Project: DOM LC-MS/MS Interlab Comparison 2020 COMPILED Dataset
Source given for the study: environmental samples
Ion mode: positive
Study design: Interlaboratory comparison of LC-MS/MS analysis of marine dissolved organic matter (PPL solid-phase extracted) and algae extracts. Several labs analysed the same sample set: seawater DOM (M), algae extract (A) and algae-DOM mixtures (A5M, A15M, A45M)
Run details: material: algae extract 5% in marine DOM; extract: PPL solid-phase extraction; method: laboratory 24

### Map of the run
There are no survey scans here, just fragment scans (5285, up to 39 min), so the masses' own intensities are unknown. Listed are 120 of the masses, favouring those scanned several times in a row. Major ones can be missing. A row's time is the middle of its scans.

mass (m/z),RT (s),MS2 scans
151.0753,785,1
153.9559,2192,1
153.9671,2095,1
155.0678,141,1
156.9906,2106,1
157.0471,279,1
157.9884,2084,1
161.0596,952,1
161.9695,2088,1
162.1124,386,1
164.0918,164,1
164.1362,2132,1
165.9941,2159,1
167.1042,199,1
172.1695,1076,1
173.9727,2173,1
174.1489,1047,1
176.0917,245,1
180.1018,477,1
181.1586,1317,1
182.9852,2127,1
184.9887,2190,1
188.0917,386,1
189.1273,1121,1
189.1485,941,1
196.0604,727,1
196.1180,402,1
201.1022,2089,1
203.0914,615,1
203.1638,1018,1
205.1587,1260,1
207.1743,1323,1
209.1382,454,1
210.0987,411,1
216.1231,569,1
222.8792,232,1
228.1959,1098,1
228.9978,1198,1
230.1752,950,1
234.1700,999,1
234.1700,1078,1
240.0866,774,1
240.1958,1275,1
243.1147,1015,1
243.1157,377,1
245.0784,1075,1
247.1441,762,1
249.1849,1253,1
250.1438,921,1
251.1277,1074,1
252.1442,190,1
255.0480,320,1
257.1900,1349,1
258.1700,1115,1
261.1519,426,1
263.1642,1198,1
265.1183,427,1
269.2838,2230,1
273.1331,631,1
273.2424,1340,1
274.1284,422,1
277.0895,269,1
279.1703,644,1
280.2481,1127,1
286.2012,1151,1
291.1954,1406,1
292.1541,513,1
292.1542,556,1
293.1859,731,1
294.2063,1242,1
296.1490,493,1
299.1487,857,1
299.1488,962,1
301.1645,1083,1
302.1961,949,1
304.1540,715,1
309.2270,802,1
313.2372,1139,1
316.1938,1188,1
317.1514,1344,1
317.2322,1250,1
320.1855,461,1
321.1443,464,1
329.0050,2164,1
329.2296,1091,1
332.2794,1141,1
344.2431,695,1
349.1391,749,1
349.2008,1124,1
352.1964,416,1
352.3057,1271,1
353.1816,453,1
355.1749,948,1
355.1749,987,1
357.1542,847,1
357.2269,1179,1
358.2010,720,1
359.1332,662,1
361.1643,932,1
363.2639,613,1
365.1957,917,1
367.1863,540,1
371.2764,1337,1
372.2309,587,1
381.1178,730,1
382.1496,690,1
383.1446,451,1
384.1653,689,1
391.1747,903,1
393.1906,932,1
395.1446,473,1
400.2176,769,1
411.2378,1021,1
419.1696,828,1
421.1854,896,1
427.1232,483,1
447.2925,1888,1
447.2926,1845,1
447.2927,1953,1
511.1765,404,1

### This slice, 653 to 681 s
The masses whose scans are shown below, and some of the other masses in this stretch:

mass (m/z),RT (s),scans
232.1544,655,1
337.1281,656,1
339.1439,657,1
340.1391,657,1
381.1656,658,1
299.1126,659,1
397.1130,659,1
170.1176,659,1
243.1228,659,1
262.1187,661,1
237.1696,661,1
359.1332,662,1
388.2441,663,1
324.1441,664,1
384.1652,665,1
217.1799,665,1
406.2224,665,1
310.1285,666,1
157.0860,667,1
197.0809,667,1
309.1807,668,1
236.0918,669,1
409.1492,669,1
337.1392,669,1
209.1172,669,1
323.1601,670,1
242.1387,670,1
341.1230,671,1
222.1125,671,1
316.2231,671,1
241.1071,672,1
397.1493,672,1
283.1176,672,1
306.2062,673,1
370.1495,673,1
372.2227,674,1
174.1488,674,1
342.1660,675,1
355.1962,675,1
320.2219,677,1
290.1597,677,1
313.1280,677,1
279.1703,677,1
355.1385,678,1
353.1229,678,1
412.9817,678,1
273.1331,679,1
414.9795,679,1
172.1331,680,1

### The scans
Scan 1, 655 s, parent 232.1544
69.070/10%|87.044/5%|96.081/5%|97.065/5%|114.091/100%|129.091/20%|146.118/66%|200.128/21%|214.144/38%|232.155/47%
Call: Composition C11H22NO4+; not identified further. Confidence 1.00.
Peak formulas, by exact mass:
- 232.155 precursor
- 214.144 C11H20NO3+ (H2O lost)
- 200.128 C10H18NO3+ (CH4O lost)
- 146.118 C7H16NO2+ (C4H6O2 lost)
- 129.091 C7H13O2+
- 114.091 C6H12NO+
- 97.065 C6H9O+
- 96.081 C6H10N+
- 87.044 C4H7O2+
- 69.070 C5H9+

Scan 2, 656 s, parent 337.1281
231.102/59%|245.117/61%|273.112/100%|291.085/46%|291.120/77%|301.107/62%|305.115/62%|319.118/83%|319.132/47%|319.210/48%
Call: Composition C17H21O7+; not identified further. Confidence 0.98.
Peak formulas, by exact mass:
- 319.118 C17H19O6+ (H2O lost)
- 301.107 C17H17O5+ (2 H2O lost)
- 273.112 C16H17O4+ (CH2O2 + H2O lost)
- 245.117 C15H17O3+ (C2H4O4 lost)
- 231.102 C14H15O3+

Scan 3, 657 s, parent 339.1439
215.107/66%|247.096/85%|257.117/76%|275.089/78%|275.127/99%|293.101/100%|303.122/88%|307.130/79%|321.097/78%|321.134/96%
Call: C17H23O7+; most likely C17H22O7 as [M+H]+. No structure assigned. Confidence 0.96.
Peak formulas, by exact mass:
- 321.134 C17H21O6+ (H2O lost)
- 303.122 C17H19O5+ (2 H2O lost)
- 293.101 C15H17O6+ (C2H6O lost)
- 275.127 C16H19O4+ (CH2O2 + H2O lost)
- 257.117 C16H17O3+
- 247.096 C14H15O4+ (C3H8O3 lost)
- 215.107 C14H15O2+

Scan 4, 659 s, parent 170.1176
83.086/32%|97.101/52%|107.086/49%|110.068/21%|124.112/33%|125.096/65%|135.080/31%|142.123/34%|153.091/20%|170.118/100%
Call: Composition C9H16NO2+; not identified further. Confidence 1.00.
Peak formulas, by exact mass:
- 170.118 precursor
- 153.091 C9H13O2+ (NH3 lost)
- 142.123 C8H16NO+ (CO lost)
- 135.080 C9H11O+ (H2O + NH3 lost)
- 125.096 C8H13O+ (CH3NO lost)
- 124.112 C8H14N+ (CH2O2 lost)
- 107.086 C8H11+ (CH5NO2 lost)
- 97.101 C7H13+ (C2H3NO2 lost)
- 83.086 C6H11+ (C3H5NO2 lost)
Structure candidates for C9H17NO3 [M+H-H2O]+, most likely first:
- 10% 9-amino-9-oxononanoic acid, NC(=O)CCCCCCCC(=O)O
- 90% something else

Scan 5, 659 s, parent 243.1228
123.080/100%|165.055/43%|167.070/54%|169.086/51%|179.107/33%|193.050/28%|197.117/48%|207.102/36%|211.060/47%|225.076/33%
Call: C12H19O5+; most likely C12H18O5 as [M+H]+. No structure assigned. Confidence 0.85.
Peak formulas, by exact mass:
- 207.102 C12H15O3+ (2 H2O lost)
- 197.117 C11H17O3+ (CH2O2 lost)
- 179.107 C11H15O2+ (CH2O2 + H2O lost)
- 169.086 C9H13O3+ (C3H6O2 lost)
- 167.070 C9H11O3+ (C3H8O2 lost)
- 165.055 C9H9O3+
- 123.080 C8H11O+

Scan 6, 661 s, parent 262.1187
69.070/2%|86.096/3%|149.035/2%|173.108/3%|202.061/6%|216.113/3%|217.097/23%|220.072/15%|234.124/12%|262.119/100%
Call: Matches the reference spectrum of Imazapyr. Formula C13H15N3O3, ion [M+H]+, structure CC(C)C1(C)N=C(c2ncccc2C(=O)O)NC1=O.
Peak formulas, by exact mass:
- 262.119 precursor
- 234.124 C12H16N3O2+ (CO lost)
- 220.072 C10H10N3O3+ (C3H6 lost)
- 217.097 C12H13N2O2+ (CH3NO lost)
- 216.113 C12H14N3O+ (CH2O2 lost)
- 202.061 C10H8N3O2+ (C3H8O lost)
- 173.108 C11H13N2+ (C2H3NO3 lost)
- 149.035 C7H5N2O2+
- 86.096 C5H12N+
- 69.070 C5H9+

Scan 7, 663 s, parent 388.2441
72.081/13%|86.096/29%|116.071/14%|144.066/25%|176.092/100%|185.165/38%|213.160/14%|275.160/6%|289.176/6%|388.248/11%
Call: C18H34N3O6+; most likely C18H33N3O6 as [M+H]+. No structure assigned. Confidence 0.97.
Peak formulas, by exact mass:
- 388.248 precursor
- 289.176 C13H25N2O5+ (C5H9NO lost)
- 275.160 C12H23N2O5+
- 213.160 C11H21N2O2+
- 185.165 C10H21N2O+
- 176.092 C7H14NO4+
- 144.066 C6H10NO3+
- 116.071 C5H10NO2+
- 86.096 C5H12N+
- 72.081 C4H10N+

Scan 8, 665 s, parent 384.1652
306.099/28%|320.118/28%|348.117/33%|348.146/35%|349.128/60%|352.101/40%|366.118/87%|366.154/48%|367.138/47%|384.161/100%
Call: Precursor loses NH3 to 367.138, H2O to 366.154, H2O + NH3 to 349.128.

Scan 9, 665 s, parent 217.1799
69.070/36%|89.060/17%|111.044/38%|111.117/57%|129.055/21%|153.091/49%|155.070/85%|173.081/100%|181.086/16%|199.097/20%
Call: C12H25O3+; most likely C12H24O3 as [M+H]+. No structure assigned. Some main peaks are unassigned, so the spectrum may be mixed.

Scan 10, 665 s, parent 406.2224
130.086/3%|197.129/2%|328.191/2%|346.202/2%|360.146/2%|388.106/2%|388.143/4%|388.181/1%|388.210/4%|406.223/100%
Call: C22H32NO6+; most likely C22H31NO6 as [M+H]+. No structure assigned.

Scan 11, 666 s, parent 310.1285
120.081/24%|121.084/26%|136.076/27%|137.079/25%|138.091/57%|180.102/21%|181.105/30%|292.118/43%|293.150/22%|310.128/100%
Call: C15H20NO6+; most likely C15H19NO6 as [M+H]+. No structure assigned. Confidence 0.82.
Peak formulas, by exact mass:
- 310.128 precursor
- 292.118 C15H18NO5+ (H2O lost)
- 180.102 C10H14NO2+
- 138.091 C8H12NO+
- 136.076 C8H10NO+
- 120.081 C8H10N+

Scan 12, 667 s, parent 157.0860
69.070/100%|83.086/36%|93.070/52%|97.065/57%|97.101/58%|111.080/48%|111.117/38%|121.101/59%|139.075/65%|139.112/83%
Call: C8H13O3+; most likely C8H12O3 as [M+H]+. No structure assigned. Confidence 0.76.
Peak formulas, by exact mass:
- 139.075 C8H11O2+ (H2O lost)
- 111.080 C7H11O+ (CH2O2 lost)
- 97.065 C6H9O+ (C2H4O2 lost)
- 93.070 C7H9+ (CH2O2 + H2O lost)
- 83.086 C6H11+ (C2H2O3 lost)
- 69.070 C5H9+ (C3H4O3 lost)

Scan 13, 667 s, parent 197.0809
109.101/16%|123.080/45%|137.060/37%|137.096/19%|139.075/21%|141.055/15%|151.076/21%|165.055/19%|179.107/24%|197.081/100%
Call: Composition C10H13O4+; not identified further. Confidence 1.00.
Peak formulas, by exact mass:
- 197.081 precursor
- 165.055 C9H9O3+ (CH4O lost)
- 151.076 C9H11O2+ (CH2O2 lost)
- 141.055 C7H9O3+ (C3H4O lost)
- 139.075 C8H11O2+ (C2H2O2 lost)
- 137.060 C8H9O2+ (C2H4O2 lost)
- 123.080 C8H11O+ (C2H2O3 lost)
- 109.101 C8H13+ (C2O4 lost)

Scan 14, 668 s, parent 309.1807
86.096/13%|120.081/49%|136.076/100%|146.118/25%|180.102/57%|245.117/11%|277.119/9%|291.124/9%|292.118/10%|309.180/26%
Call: C16H25N2O4+; most likely C16H24N2O4 as [M+H]+. No structure assigned. Confidence 0.99.
Peak formulas, by exact mass:
- 309.180 precursor
- 245.117 C15H17O3+
- 180.102 C10H14NO2+
- 146.118 C7H16NO2+
- 136.076 C8H10NO+
- 120.081 C8H10N+
- 86.096 C5H12N+

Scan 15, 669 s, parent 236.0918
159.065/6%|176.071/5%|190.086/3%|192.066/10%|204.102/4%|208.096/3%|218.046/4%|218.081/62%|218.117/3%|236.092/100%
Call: Composition C12H14NO4+; not identified further. Confidence 1.00.
Peak formulas, by exact mass:
- 236.092 precursor
- 218.081 C12H12NO3+ (H2O lost)
- 208.096 C11H14NO3+ (CO lost)
- 192.066 C10H10NO3+ (C2H4O lost)
- 190.086 C11H12NO2+ (CH2O2 lost)
- 176.071 C10H10NO2+ (C2H4O2 lost)
- 159.065 C7H11O4+ (C5H3N lost)

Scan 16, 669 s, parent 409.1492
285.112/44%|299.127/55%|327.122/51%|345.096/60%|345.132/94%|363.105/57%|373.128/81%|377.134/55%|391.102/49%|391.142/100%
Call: Precursor loses 2 H2O to 373.128.

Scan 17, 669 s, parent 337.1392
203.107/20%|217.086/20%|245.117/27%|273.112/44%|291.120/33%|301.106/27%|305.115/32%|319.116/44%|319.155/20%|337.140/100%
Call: Best ion formula, uncertain: C16H21N2O6+. The call may need more than this one scan. Confidence 0.67.
Peak formulas, by exact mass:
- 337.140 precursor
- 245.117 C15H17O3+ (CH4N2O3 lost)
- 217.086 C13H13O3+
- 203.107 C13H15O2+

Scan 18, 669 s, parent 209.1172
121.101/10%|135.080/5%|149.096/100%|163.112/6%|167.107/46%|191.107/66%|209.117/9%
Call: Composition C12H17O3+; not identified further. Confidence 1.00.
Peak formulas, by exact mass:
- 209.117 precursor
- 191.107 C12H15O2+ (H2O lost)
- 167.107 C10H15O2+ (C2H2O lost)
- 163.112 C11H15O+ (CH2O2 lost)
- 149.096 C10H13O+ (C2H4O2 lost)
- 135.080 C9H11O+ (C3H6O2 lost)
- 121.101 C9H13+ (C3H4O3 lost)

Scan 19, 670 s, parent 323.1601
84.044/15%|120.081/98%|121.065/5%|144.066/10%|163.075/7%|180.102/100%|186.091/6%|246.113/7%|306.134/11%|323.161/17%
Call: Composition C16H23N2O5+; not identified further. Confidence 1.00.
Peak formulas, by exact mass:
- 323.161 precursor
- 306.134 C16H20NO5+ (NH3 lost)
- 246.113 C14H16NO3+ (C2H7NO2 lost)
- 186.091 C12H12NO+
- 180.102 C10H14NO2+
- 163.075 C10H11O2+
- 144.066 C6H10NO3+
- 121.065 C8H9O+
- 120.081 C8H10N+
- 84.044 C4H6NO+

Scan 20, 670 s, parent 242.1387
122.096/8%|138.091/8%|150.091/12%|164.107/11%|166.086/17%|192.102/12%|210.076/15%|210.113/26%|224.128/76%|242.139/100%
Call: C12H20NO4+; most likely C12H19NO4 as [M+H]+. No structure assigned. Confidence 0.90.
Peak formulas, by exact mass:
- 242.139 precursor
- 224.128 C12H18NO3+ (H2O lost)
- 210.113 C11H16NO3+ (CH4O lost)
- 192.102 C11H14NO2+
- 166.086 C9H12NO2+ (C3H8O2 lost)
- 164.107 C10H14NO+ (C2H6O3 lost)
- 150.091 C9H12NO+ (C3H8O3 lost)
- 138.091 C8H12NO+
- 122.096 C8H12N+

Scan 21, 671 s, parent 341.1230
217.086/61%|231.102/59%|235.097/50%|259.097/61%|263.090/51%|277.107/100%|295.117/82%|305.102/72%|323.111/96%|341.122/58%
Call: C16H21O8+; most likely C16H20O8 as [M+H]+. No structure assigned. Confidence 0.89.
Peak formulas, by exact mass:
- 341.122 precursor
- 305.102 C16H17O6+ (2 H2O lost)
- 295.117 C15H19O6+ (CH2O2 lost)
- 277.107 C15H17O5+ (CH2O2 + H2O lost)
- 259.097 C15H15O4+
- 235.097 C13H15O4+
- 231.102 C14H15O3+
- 217.086 C13H13O3+

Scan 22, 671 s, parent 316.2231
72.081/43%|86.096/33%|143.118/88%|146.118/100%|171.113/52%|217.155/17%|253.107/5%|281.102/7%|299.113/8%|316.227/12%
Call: C15H30N3O4+; most likely C15H29N3O4 as [M+H]+. No structure assigned. Confidence 0.93.
Peak formulas, by exact mass:
- 217.155 C10H21N2O3+ (C5H9NO lost)
- 171.113 C8H15N2O2+
- 146.118 C7H16NO2+
- 143.118 C7H15N2O+
- 86.096 C5H12N+
- 72.081 C4H10N+

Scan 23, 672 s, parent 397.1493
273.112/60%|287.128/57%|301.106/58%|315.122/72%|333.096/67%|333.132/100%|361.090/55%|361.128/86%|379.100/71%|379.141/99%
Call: C19H25O9+; most likely C19H24O9 as [M+H]+. No structure assigned. Confidence 0.98.
Peak formulas, by exact mass:
- 361.128 C19H21O7+ (2 H2O lost)
- 333.096 C17H17O7+
- 315.122 C18H19O5+
- 301.106 C17H17O5+
- 287.128 C17H19O4+
- 273.112 C16H17O4+

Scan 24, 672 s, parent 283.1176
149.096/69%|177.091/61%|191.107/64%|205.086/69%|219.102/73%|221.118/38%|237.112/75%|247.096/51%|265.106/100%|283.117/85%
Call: Formula only (level 4): C14H18O6, [M+H]+.
Peak formulas, by exact mass:
- 283.117 precursor
- 265.106 C14H17O5+ (H2O lost)
- 247.096 C14H15O4+ (2 H2O lost)
- 237.112 C13H17O4+ (CH2O2 lost)
- 221.118 C13H17O3+ (CH2O3 lost)
- 219.102 C13H15O3+ (CH2O2 + H2O lost)
- 205.086 C12H13O3+ (C2H6O3 lost)
- 191.107 C12H15O2+ (C2H4O4 lost)
- 177.091 C11H13O2+
- 149.096 C10H13O+

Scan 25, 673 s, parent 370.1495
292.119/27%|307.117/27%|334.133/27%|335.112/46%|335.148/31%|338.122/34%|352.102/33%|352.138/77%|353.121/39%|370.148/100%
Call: Best ion formula, uncertain: C17H24NO8+. Confidence 0.89.
Peak formulas, by exact mass:
- 370.148 precursor
- 352.138 C17H22NO7+ (H2O lost)
- 335.112 C17H19O7+ (H2O + NH3 lost)
- 307.117 C16H19O6+ (CH5NO2 lost)
- 292.119 C15H18NO5+ (C2H6O3 lost)

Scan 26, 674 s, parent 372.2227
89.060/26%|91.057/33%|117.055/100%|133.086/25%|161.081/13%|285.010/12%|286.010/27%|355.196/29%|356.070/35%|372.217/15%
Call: Tentatively COC(=O)COCCOCCOCCOCCOCCOCCO or a related isomer (C15H30O9, [M+NH4]+). Confidence 0.50.
Peak formulas, by exact mass:
- 355.196 C15H31O9+ (NH3 lost)
- 161.081 C7H13O4+
- 133.086 C6H13O3+
- 117.055 C5H9O3+
- 89.060 C4H9O2+
Structure candidates for C15H30O9 [M+NH4]+, most likely first:
- 10% COC(=O)COCCOCCOCCOCCOCCOCCO
- 6% O=C(O)CCOCCOCCOCCOCCOCCOCCO
- 84% something else

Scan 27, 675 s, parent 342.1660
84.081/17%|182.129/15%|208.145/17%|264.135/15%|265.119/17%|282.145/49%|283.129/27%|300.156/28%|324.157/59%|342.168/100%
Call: C15H24N3O6+; most likely C15H23N3O6 as [M+H]+. No structure assigned. Confidence 0.93.
Peak formulas, by exact mass:
- 342.168 precursor
- 300.156 C13H22N3O5+ (C2H2O lost)
- 283.129 C13H19N2O5+ (C2H5NO lost)
- 282.145 C13H20N3O4+ (C2H4O2 lost)
- 265.119 C13H17N2O4+ (C2H7NO2 lost)
- 264.135 C13H18N3O3+ (C2H6O3 lost)
- 208.145 C11H18N3O+
- 182.129 C9H16N3O+
- 84.081 C5H10N+

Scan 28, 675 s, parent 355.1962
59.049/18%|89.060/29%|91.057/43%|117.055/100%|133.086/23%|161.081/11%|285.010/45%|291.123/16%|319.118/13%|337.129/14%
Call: Comes out with scan 26, and together they fit one molecule, C15H30O9, as [M+NH4]+ there and [M+H]+ here. Tentatively COC(=O)COCCOCCOCCOCCOCCOCCO or a related isomer (C15H30O9, [M+H]+). Confidence 0.50.
Peak formulas, by exact mass:
- 161.081 C7H13O4+
- 133.086 C6H13O3+
- 117.055 C5H9O3+
- 89.060 C4H9O2+
- 59.049 C3H7O+
Structure candidates for C15H30O9 [M+H]+, most likely first:
- 26% COC(=O)COCCOCCOCCOCCOCCOCCO
- 74% something else

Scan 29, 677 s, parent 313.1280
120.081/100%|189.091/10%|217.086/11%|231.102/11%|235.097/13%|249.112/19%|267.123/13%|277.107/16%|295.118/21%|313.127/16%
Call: Precursor loses H2O to 295.118, 2 H2O to 277.107, CH2O2 to 267.123, CH2O2 + H2O to 249.112. Small ions: 120.081 C8H10N+. Possible markers: 120.081 (phenylalanine immonium).

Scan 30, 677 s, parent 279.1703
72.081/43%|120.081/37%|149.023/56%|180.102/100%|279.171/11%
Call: Tentatively COC(=O)C(Cc1ccccc1)NC(=O)C(N)C(C)C or a related isomer (C15H22N2O3, [M+H]+). Confidence 0.55. Class: Carboxylic acids and derivatives.
Peak formulas, by exact mass:
- 279.171 precursor
- 180.102 C10H14NO2+ (C5H9NO lost)
- 149.023 C8H5O3+
- 120.081 C8H10N+
- 72.081 C4H10N+

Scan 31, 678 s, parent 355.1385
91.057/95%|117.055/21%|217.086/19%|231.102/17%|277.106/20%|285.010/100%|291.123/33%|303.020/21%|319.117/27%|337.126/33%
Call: C17H23O8+; most likely C17H22O8 as [M+H]+. No structure assigned. Confidence 0.93.
Peak formulas, by exact mass:
- 319.117 C17H19O6+ (2 H2O lost)
- 291.123 C16H19O5+ (CH2O2 + H2O lost)
- 277.106 C15H17O5+ (C2H6O3 lost)
- 231.102 C14H15O3+
- 217.086 C13H13O3+
- 117.055 C5H9O3+

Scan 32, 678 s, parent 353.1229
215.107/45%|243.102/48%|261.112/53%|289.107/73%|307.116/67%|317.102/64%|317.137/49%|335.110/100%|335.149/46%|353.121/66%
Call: C17H21O8+; most likely C17H20O8 as [M+H]+. No structure assigned. Confidence 0.86.
Peak formulas, by exact mass:
- 353.121 precursor
- 317.102 C17H17O6+ (2 H2O lost)
- 289.107 C16H17O5+ (CH2O2 + H2O lost)
- 261.112 C15H17O4+ (C2H4O4 lost)
- 243.102 C15H15O3+
- 215.107 C14H15O2+

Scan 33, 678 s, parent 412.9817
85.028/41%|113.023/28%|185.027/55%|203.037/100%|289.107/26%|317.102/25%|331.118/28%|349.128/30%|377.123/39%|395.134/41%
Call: Small ions: 113.023 C5H5O3+, 85.028 C4H5O2+.

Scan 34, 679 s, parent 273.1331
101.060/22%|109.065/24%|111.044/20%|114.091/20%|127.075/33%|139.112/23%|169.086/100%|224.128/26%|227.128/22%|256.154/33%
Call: Precursor loses CH2O2 to 227.128, C6H10O4 to 127.075. Small ions: 169.086 C9H13O3+, 139.112 C9H15O+, 127.075 C7H11O2+, 114.091 C6H12NO+, 111.044 C6H7O2+, 109.065 C7H9O+, 101.060 C5H9O2+.

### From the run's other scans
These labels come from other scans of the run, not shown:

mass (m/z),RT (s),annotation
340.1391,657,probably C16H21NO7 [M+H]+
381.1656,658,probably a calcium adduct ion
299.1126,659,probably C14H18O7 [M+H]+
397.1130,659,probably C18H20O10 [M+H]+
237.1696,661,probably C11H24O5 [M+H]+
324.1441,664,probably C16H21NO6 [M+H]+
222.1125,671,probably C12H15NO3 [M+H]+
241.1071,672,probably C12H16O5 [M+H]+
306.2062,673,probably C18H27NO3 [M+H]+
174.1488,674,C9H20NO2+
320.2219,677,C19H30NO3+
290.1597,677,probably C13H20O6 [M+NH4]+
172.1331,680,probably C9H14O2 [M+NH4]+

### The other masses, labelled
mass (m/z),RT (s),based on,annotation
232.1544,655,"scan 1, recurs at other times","C11H22NO4+ (perhaps background, or a peak's tail)"
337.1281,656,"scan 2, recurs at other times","C17H21O7+ (perhaps background, or a peak's tail)"
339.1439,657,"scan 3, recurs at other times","probably C17H22O7 [M+H]+ (perhaps background, or a peak's tail)"
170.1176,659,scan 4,C9H16NO2+
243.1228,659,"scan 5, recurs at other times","probably C12H18O5 [M+H]+ (perhaps background, or a peak's tail)"
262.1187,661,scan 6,"putatively Imazapyr, C13H15N3O3 [M+H]+"
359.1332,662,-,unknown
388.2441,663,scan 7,probably C18H33N3O6 [M+H]+
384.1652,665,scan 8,unknown
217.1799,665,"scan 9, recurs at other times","probably C12H24O3 [M+H]+ (the spectrum may be mixed) (perhaps background, or a peak's tail)"
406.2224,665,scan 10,probably C22H31NO6 [M+H]+
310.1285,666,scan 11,probably C15H19NO6 [M+H]+
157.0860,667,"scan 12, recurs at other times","probably C8H12O3 [M+H]+ (perhaps background, or a peak's tail)"
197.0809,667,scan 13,C10H13O4+
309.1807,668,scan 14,probably C16H24N2O4 [M+H]+
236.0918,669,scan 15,C12H14NO4+
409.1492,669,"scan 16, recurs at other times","unknown (perhaps background, or a peak's tail)"
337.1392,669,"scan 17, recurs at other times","tentatively C16H21N2O6+ (perhaps background, or a peak's tail)"
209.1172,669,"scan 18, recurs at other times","C12H17O3+ (perhaps background, or a peak's tail)"
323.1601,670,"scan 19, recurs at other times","C16H23N2O5+ (perhaps background, or a peak's tail)"
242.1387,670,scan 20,probably C12H19NO4 [M+H]+
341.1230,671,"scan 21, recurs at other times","probably C16H20O8 [M+H]+ (perhaps background, or a peak's tail)"
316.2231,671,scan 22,probably C15H29N3O4 [M+H]+
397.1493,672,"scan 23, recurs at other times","probably C19H24O9 [M+H]+ (perhaps background, or a peak's tail)"
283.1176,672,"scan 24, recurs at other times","probably C14H18O6 [M+H]+ (perhaps background, or a peak's tail)"
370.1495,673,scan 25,tentatively C17H24NO8+
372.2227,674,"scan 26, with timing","probably [M+NH4]+ of the molecule that gives 355.1962 (tentatively COC(=O)COCCOCCOCCOCCOCCOCCO or an isomer), usually a lab contaminant"
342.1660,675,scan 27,probably C15H23N3O6 [M+H]+
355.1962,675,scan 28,"tentatively COC(=O)COCCOCCOCCOCCOCCOCCO or an isomer, C15H30O9 [M+H]+, usually a lab contaminant"
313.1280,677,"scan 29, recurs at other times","unknown (perhaps background, or a peak's tail)"
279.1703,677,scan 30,"tentatively COC(=O)C(Cc1ccccc1)NC(=O)C(N)C(C)C or an isomer, C15H22N2O3 [M+H]+"
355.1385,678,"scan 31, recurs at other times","probably C17H22O8 [M+H]+ (perhaps background, or a peak's tail)"
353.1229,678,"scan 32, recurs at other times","probably C17H20O8 [M+H]+ (perhaps background, or a peak's tail)"
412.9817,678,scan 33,unknown
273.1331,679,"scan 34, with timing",probably [M+H]+ of the molecule that gives 290.1597 (C13H20O6)
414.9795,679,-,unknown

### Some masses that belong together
- At 675 s, 2 masses probably come from one molecule, tentatively COC(=O)COCCOCCOCCOCCOCCOCCO or an isomer (C15H30O9), usually a lab contaminant: 355.1962 [M+H]+ and 372.2227 [M+NH4]+.
- At 677 s, 2 masses probably come from one molecule, C13H20O6: 290.1597 [M+NH4]+ and 273.1331 [M+H]+.